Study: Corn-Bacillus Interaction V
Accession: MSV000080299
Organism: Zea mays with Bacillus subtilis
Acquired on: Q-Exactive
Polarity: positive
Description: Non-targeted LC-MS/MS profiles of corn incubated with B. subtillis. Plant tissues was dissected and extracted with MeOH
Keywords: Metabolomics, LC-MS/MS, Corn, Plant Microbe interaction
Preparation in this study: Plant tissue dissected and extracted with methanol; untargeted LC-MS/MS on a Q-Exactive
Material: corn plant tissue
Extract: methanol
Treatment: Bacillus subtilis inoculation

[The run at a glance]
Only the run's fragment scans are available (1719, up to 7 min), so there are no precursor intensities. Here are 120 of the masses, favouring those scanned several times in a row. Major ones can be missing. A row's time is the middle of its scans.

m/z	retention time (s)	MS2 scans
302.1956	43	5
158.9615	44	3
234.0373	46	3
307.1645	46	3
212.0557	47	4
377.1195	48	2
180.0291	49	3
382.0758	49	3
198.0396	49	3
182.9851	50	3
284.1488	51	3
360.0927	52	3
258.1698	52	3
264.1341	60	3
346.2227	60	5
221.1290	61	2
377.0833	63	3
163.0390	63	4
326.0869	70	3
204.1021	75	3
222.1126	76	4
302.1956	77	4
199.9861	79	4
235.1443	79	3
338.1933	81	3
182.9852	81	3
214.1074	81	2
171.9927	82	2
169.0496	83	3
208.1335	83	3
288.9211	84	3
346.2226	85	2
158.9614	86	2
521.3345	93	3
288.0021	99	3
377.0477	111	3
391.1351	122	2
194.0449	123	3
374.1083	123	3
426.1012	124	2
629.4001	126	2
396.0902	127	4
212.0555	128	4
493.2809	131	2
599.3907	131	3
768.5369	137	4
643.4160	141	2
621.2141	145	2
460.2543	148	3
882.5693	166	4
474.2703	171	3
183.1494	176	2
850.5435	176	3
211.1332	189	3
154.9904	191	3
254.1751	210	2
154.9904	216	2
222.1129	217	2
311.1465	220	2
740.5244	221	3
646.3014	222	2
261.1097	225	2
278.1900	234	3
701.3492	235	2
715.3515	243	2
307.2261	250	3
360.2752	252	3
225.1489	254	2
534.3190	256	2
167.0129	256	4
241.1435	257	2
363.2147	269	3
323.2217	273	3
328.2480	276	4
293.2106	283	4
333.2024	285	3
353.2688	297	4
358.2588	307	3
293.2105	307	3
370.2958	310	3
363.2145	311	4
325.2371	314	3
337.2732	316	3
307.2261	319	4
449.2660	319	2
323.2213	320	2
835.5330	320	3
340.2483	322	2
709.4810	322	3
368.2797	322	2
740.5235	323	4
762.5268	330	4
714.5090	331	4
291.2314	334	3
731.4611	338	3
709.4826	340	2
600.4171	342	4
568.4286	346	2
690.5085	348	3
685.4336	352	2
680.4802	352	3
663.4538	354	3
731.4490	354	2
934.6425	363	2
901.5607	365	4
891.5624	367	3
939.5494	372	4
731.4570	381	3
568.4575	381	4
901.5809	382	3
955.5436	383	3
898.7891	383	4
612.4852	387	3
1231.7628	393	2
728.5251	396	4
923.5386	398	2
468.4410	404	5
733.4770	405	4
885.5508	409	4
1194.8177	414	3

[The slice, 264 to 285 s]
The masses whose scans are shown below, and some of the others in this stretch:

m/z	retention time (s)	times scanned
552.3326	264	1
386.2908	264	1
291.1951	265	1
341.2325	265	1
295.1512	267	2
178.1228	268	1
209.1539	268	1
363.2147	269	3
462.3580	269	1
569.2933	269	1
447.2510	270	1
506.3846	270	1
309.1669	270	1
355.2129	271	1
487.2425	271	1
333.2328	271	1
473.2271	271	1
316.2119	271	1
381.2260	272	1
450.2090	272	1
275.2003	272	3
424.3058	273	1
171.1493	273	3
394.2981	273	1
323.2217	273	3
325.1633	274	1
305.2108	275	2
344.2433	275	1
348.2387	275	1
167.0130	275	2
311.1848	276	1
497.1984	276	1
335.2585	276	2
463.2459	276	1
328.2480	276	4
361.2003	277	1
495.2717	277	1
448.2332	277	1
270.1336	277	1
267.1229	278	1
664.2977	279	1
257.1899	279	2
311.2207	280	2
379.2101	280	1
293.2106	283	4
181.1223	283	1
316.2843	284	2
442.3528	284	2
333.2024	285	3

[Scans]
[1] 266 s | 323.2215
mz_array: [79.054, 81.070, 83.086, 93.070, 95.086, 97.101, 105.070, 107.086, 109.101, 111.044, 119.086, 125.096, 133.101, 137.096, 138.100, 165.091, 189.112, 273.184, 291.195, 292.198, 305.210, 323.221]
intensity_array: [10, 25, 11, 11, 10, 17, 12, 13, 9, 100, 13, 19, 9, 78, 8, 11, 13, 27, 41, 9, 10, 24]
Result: A weak lead: FA 18:4;O2 methyl ester, C19H30O4, [M+H]+. Estimated probability 0.52.
Annotated peaks: 79.054 C6H7+ | 81.070 C6H9+ | 83.086 C6H11+ | 93.070 C7H9+ | 95.086 C7H11+ | 97.101 C7H13+ | 105.070 C8H9+ | 107.086 C8H11+ | 109.101 C8H13+ | 111.044 C6H7O2+ | 119.086 C9H11+ | 125.096 C8H13O+ | 133.101 C10H13+ | 137.096 C9H13O+ | 165.091 C10H13O2+ | 189.112 C9H17O4+ | 273.184 C18H25O2+ | 291.195 C18H27O3+ | 305.210 C19H29O3+ | 323.221 C19H31O4+ precursor

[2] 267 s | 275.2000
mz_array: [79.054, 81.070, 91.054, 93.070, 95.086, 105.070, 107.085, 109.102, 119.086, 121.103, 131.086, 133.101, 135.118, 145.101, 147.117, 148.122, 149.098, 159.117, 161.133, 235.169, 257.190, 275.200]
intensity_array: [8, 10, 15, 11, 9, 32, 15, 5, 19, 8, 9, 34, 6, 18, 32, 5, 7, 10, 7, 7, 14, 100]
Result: Composition C18H27O2+; not identified further. Estimated probability 1.00. Class: Fatty Acyls.
Annotated peaks: 79.054 C6H7+ | 81.070 C6H9+ | 91.054 C7H7+ | 93.070 C7H9+ | 95.086 C7H11+ | 105.070 C8H9+ | 107.085 C8H11+ | 119.086 C9H11+ | 131.086 C10H11+ | 133.101 C10H13+ | 145.101 C11H13+ | 147.117 C11H15+ | 159.117 C12H15+ | 161.133 C12H17+ | 235.169 C15H23O2+ | 257.190 C18H25O+ | 275.200 C18H27O2+ precursor

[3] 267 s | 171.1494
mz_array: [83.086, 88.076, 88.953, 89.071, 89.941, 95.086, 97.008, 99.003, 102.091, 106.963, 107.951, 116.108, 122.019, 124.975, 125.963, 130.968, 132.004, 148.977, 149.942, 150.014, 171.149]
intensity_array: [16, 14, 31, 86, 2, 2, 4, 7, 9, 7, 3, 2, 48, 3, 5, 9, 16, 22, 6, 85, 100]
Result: Ion formula probably C9H19N2O+. The call may need more than this one scan.

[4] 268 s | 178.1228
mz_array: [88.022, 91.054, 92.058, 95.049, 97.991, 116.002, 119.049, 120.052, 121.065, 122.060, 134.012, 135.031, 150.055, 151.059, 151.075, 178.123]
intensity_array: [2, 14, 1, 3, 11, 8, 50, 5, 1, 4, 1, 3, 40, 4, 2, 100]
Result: Composition C11H16NO+; not identified further. Estimated probability 0.96.
Annotated peaks: 91.054 C7H7+ | 95.049 C6H7O+ | 119.049 C8H7O+ | 122.060 C7H8NO+ | 178.123 C11H16NO+ precursor

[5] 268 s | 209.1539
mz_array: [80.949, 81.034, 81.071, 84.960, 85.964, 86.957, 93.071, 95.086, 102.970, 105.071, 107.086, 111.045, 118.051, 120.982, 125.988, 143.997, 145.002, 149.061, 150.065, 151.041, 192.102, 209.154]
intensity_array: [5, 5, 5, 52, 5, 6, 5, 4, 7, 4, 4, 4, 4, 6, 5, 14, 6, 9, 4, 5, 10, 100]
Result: Ion formula probably C13H21O2+. This ion alone may not settle the call.

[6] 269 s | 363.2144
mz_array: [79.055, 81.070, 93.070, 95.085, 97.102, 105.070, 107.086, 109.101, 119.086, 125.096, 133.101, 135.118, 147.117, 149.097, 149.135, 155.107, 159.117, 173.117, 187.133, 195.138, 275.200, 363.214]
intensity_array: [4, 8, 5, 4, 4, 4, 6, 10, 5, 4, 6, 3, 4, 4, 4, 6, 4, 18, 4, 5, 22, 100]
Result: C19H32NaO5+; most likely C19H32O5 as [M+Na]+. No structure assigned. This scan alone may not settle the call. Estimated probability 0.74.
Annotated peaks: 79.055 C6H7+ | 81.070 C6H9+ | 93.070 C7H9+ | 95.085 C7H11+ | 97.102 C7H13+ | 105.070 C8H9+ | 107.086 C8H11+ | 109.101 C8H13+ | 119.086 C9H11+ | 125.096 C8H13O+ | 133.101 C10H13+ | 147.117 C11H15+ | 149.097 C10H13O+ | 155.107 C9H15O2+ | 159.117 C12H15+ | 173.117 C9H17O3+ | 187.133 C10H19O3+ | 195.138 C12H19O2+ | 275.200 C18H27O2+ | 363.214 C19H32NaO5+ precursor

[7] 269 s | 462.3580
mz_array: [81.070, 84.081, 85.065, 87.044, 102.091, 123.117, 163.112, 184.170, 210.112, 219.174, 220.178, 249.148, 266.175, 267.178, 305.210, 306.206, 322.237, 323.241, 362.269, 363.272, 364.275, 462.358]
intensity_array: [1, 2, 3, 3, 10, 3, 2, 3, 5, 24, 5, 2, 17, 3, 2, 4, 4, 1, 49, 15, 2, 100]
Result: C28H48NO4+; most likely C28H47NO4 as [M+H]+. No structure assigned. Estimated probability 0.99.
Candidates for C28H47NO4 [M+H]+, with the chance of each: CC(C)(C)c1cc(CCC(=O)OCCN2C(C)(C)CC(O)CC2(C)C)cc(C(C)(C)C)c1O (in silico) (18%) | CC(C)(C)c1cc(CCC(=O)OC2CC(C)(C)N(CCO)C(C)(C)C2)cc(C(C)(C)C)c1O (6%) | CCCCc1cc(CCC(=O)OCCN2C(C)(C)CC(O)CC2(C)C)cc(CCCC)c1O (5%) | not listed (71%)
Annotated peaks: 84.081 C5H10N+ | 85.065 C5H9O+ | 87.044 C4H7O2+ | 102.091 C5H12NO+ | 184.170 C11H22NO+ | 210.112 C11H16NO3+ | 219.174 C15H23O+ | 249.148 C15H21O3+ | 266.175 C15H24NO3+ | 305.210 C19H29O3+ | 306.206 C18H28NO3+ | 322.237 C19H32NO3+ | 362.269 C22H36NO3+ | 462.358 C28H48NO4+ precursor

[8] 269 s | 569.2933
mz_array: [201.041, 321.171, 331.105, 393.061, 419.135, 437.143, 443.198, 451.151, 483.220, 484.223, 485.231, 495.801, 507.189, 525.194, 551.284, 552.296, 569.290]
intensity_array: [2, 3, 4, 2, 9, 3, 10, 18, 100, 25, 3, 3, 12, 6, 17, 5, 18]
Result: Ion formula probably C27H46NaO11+. This ion alone may not settle the call. Estimated probability 0.69.
Annotated peaks: 483.220 C22H36NaO10+ | 551.284 C27H44NaO10+ | 569.290 C27H46NaO11+ precursor

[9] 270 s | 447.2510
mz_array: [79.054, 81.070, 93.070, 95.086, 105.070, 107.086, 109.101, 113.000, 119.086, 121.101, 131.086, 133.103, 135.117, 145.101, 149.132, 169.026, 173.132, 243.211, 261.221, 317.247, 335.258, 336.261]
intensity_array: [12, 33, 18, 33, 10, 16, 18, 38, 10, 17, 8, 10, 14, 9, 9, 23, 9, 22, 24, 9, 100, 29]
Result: C22H40O7P+; most likely C22H39O7P as [M+H]+. No structure assigned. Estimated probability 0.98. Class: Glycerophospholipids.
Candidates for C22H39O7P [M+H]+, with the chance of each: CCC=CCC=CCC=CCCCCCCCC(=O)OCC(O)COP(=O)(O)OC (in silico) (11%) | CCC=CCC=CCC=CCCCCCCCC(=O)OC(CO)COP(=O)(O)OC (in silico) (4%) | not listed (85%)
Annotated peaks: 79.054 C6H7+ | 81.070 C6H9+ | 93.070 C7H9+ | 95.086 C7H11+ | 105.070 C8H9+ | 107.086 C8H11+ | 109.101 C8H13+ | 113.000 CH6O4P+ | 119.086 C9H11+ | 121.101 C9H13+ | 131.086 C10H11+ | 135.117 C10H15+ | 145.101 C11H13+ | 149.132 C11H17+ | 169.026 C4H10O5P+ | 173.132 C13H17+ | 243.211 C18H27+ | 261.221 C18H29O+ | 317.247 C21H33O2+ | 335.258 C21H35O3+

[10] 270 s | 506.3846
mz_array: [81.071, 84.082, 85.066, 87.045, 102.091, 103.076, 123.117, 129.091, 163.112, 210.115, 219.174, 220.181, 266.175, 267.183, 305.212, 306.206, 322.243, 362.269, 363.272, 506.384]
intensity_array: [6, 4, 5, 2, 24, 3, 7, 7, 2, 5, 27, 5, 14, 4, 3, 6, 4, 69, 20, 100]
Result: Ion formula probably C30H52NO5+. Estimated probability 0.52.
Annotated peaks: 81.071 C6H9+ | 84.082 C5H10N+ | 85.066 C5H9O+ | 102.091 C5H12NO+ | 103.076 C5H11O2+ | 129.091 C7H13O2+ | 219.174 C15H23O+ | 266.175 C15H24NO3+ | 306.206 C18H28NO3+ | 362.269 C22H36NO3+ | 506.384 C30H52NO5+ precursor

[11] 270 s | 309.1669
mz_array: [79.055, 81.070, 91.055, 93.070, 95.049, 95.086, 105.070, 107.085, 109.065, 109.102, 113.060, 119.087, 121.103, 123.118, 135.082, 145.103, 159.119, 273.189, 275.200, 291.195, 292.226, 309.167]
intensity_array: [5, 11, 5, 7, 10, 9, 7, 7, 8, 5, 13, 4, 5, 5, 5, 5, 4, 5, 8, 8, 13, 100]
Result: C15H26NaO5+; most likely C15H26O5 as [M+Na]+. No structure assigned.

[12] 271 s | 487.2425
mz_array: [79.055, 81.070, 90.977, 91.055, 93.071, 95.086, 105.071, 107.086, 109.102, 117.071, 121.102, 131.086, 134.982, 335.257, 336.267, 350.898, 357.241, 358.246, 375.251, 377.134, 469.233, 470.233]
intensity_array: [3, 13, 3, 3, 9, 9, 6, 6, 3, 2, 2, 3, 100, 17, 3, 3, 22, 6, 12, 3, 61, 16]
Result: Ion formula probably C22H41NaO8P+. Estimated probability 0.59.
Annotated peaks: 81.070 C6H9+ | 93.071 C7H9+ | 95.086 C7H11+ | 105.071 C8H9+ | 107.086 C8H11+ | 134.982 CH5NaO4P+ | 335.257 C21H35O3+ | 375.251 C21H36NaO4+ | 469.233 C22H39NaO7P+

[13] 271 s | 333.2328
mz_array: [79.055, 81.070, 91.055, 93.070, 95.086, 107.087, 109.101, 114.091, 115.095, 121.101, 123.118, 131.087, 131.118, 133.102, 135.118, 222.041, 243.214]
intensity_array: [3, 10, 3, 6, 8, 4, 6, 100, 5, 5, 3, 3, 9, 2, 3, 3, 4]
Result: Low-mass fragments fit 131.118 C6H15N2O+, 114.091 C6H12NO+, 109.101 C8H13+, 95.086 C7H11+, 93.070 C7H9+, 81.070 C6H9+.

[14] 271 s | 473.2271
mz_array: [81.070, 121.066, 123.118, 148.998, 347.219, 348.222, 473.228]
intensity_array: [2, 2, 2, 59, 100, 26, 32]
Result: Ion formula probably C21H39NaO8P+. Estimated probability 0.51.
Candidates for C21H39O8P [M+Na]+, with the chance of each: CCC=CCCCCCCCC(=O)OC(COC(=O)CCC)COP(=O)(O)OCC (10%) | not listed (90%)
Annotated peaks: 148.998 C2H7NaO4P+ | 347.219 C19H32NaO4+ | 473.228 C21H39NaO8P+ precursor

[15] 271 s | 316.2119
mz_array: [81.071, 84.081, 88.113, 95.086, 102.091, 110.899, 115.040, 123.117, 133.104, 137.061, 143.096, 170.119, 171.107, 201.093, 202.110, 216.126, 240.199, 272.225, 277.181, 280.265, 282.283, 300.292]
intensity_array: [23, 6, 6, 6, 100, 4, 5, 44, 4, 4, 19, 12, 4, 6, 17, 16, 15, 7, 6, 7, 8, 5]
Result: Candidate ion formulas, none certain: C16H30NO5+, score 0.28. Low-mass fragments fit 102.091 C5H12NO+, 95.086 C7H11+, 88.113 C5H14N+, 84.081 C5H10N+.

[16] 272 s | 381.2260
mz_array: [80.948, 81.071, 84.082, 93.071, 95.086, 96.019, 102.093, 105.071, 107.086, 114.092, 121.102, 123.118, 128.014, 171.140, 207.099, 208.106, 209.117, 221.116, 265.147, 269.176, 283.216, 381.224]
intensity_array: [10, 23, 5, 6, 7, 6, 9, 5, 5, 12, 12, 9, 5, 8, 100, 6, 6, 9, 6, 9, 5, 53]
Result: Low-mass fragments fit 96.019 C3H2N3O+, 95.086 C7H11+, 93.071 C7H9+.

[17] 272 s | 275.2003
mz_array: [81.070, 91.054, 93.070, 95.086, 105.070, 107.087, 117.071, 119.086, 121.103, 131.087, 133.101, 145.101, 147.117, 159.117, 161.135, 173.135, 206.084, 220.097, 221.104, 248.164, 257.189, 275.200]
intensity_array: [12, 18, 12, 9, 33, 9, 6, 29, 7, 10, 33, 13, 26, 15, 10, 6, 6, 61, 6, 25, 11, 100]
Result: Composition C18H27O2+; not identified further. Estimated probability 1.00. Class: Fatty Acyls.
Annotated peaks: 81.070 C6H9+ | 91.054 C7H7+ | 93.070 C7H9+ | 95.086 C7H11+ | 105.070 C8H9+ | 119.086 C9H11+ | 133.101 C10H13+ | 145.101 C11H13+ | 147.117 C11H15+ | 159.117 C12H15+ | 257.189 C18H25O+ | 275.200 C18H27O2+ precursor

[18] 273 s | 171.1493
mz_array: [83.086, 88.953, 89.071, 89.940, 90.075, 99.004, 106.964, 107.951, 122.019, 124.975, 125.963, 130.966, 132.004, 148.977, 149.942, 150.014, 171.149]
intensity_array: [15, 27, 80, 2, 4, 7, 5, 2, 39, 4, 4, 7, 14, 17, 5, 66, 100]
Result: Ion formula probably C9H19N2O+. The call may need more than this one scan.

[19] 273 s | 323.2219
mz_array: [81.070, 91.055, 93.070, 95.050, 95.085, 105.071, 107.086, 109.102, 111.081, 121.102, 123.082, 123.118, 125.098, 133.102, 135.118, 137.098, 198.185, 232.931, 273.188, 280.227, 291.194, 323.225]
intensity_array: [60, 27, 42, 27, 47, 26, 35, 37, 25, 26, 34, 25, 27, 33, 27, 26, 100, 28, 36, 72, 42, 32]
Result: Composition C19H31O4+; not identified further. This scan alone may not settle the call.

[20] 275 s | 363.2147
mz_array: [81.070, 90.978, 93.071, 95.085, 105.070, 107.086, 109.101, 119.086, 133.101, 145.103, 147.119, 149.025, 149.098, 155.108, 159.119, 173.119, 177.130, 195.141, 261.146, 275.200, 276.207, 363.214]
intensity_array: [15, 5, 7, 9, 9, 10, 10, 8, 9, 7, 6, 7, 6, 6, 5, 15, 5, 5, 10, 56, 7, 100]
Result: C19H32NaO5+; most likely C19H32O5 as [M+Na]+. No structure assigned. This scan alone may not settle the call. Estimated probability 0.88.
Annotated peaks: 81.070 C6H9+ | 93.071 C7H9+ | 95.085 C7H11+ | 105.070 C8H9+ | 107.086 C8H11+ | 109.101 C8H13+ | 119.086 C9H11+ | 133.101 C10H13+ | 261.146 C14H22NaO3+ | 275.200 C18H27O2+ | 276.207 C18H28O2+• | 363.214 C19H32NaO5+ precursor

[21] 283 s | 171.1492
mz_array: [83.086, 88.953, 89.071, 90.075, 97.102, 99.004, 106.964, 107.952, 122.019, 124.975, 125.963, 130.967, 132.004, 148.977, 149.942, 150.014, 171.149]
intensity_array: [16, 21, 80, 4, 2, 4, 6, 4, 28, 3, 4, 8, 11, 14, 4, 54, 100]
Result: Ion formula probably C9H19N2O+. This scan alone may not settle the call.

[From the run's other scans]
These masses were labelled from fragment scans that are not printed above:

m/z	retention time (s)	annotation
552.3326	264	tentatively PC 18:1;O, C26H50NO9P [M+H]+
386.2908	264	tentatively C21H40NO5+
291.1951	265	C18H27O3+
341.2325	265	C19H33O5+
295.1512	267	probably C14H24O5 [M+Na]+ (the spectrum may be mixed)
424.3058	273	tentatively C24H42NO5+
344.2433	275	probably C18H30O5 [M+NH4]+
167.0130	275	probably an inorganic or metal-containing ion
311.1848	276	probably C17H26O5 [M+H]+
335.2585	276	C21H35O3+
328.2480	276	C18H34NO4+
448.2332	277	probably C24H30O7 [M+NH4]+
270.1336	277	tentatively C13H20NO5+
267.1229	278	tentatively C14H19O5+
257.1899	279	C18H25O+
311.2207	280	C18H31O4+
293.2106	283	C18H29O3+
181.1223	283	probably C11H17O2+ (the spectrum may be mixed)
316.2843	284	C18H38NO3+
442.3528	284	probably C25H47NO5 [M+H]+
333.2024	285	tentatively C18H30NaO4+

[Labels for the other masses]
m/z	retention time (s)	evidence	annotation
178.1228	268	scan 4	C11H16NO+
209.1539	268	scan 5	tentatively C13H21O2+
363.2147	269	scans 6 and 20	probably C19H32O5 [M+Na]+
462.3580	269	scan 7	probably C28H47NO4 [M+H]+
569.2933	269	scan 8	tentatively C27H46NaO11+
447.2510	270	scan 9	probably C22H39O7P [M+H]+
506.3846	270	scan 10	tentatively C30H52NO5+
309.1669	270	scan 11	probably C15H26O5 [M+Na]+
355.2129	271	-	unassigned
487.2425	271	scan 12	tentatively C22H41NaO8P+
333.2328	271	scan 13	unassigned
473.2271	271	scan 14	tentatively C21H39NaO8P+
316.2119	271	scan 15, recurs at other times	unassigned (perhaps background, or a peak's tail)
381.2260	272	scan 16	unassigned
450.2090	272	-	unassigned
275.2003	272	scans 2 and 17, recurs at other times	C18H27O2+ (perhaps background, or a peak's tail)
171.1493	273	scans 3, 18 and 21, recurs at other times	tentatively C9H19N2O+ (perhaps background, or a peak's tail)
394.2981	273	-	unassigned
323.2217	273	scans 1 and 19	tentatively FA 18:4;O2 methyl ester, C19H30O4 [M+H]+
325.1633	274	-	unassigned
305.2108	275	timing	probably [M+H-H2O]+ of the molecule that gives 323.2217 (tentatively FA 18:4;O2 methyl ester)
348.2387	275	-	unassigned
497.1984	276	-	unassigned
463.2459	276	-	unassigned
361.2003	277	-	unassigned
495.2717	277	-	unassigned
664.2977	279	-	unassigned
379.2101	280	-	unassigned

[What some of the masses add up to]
- At 273 s, 2 masses probably come from one molecule, tentatively FA 18:4;O2 methyl ester (C19H30O4): 323.2217 [M+H]+ and 305.2108 [M+H-H2O]+.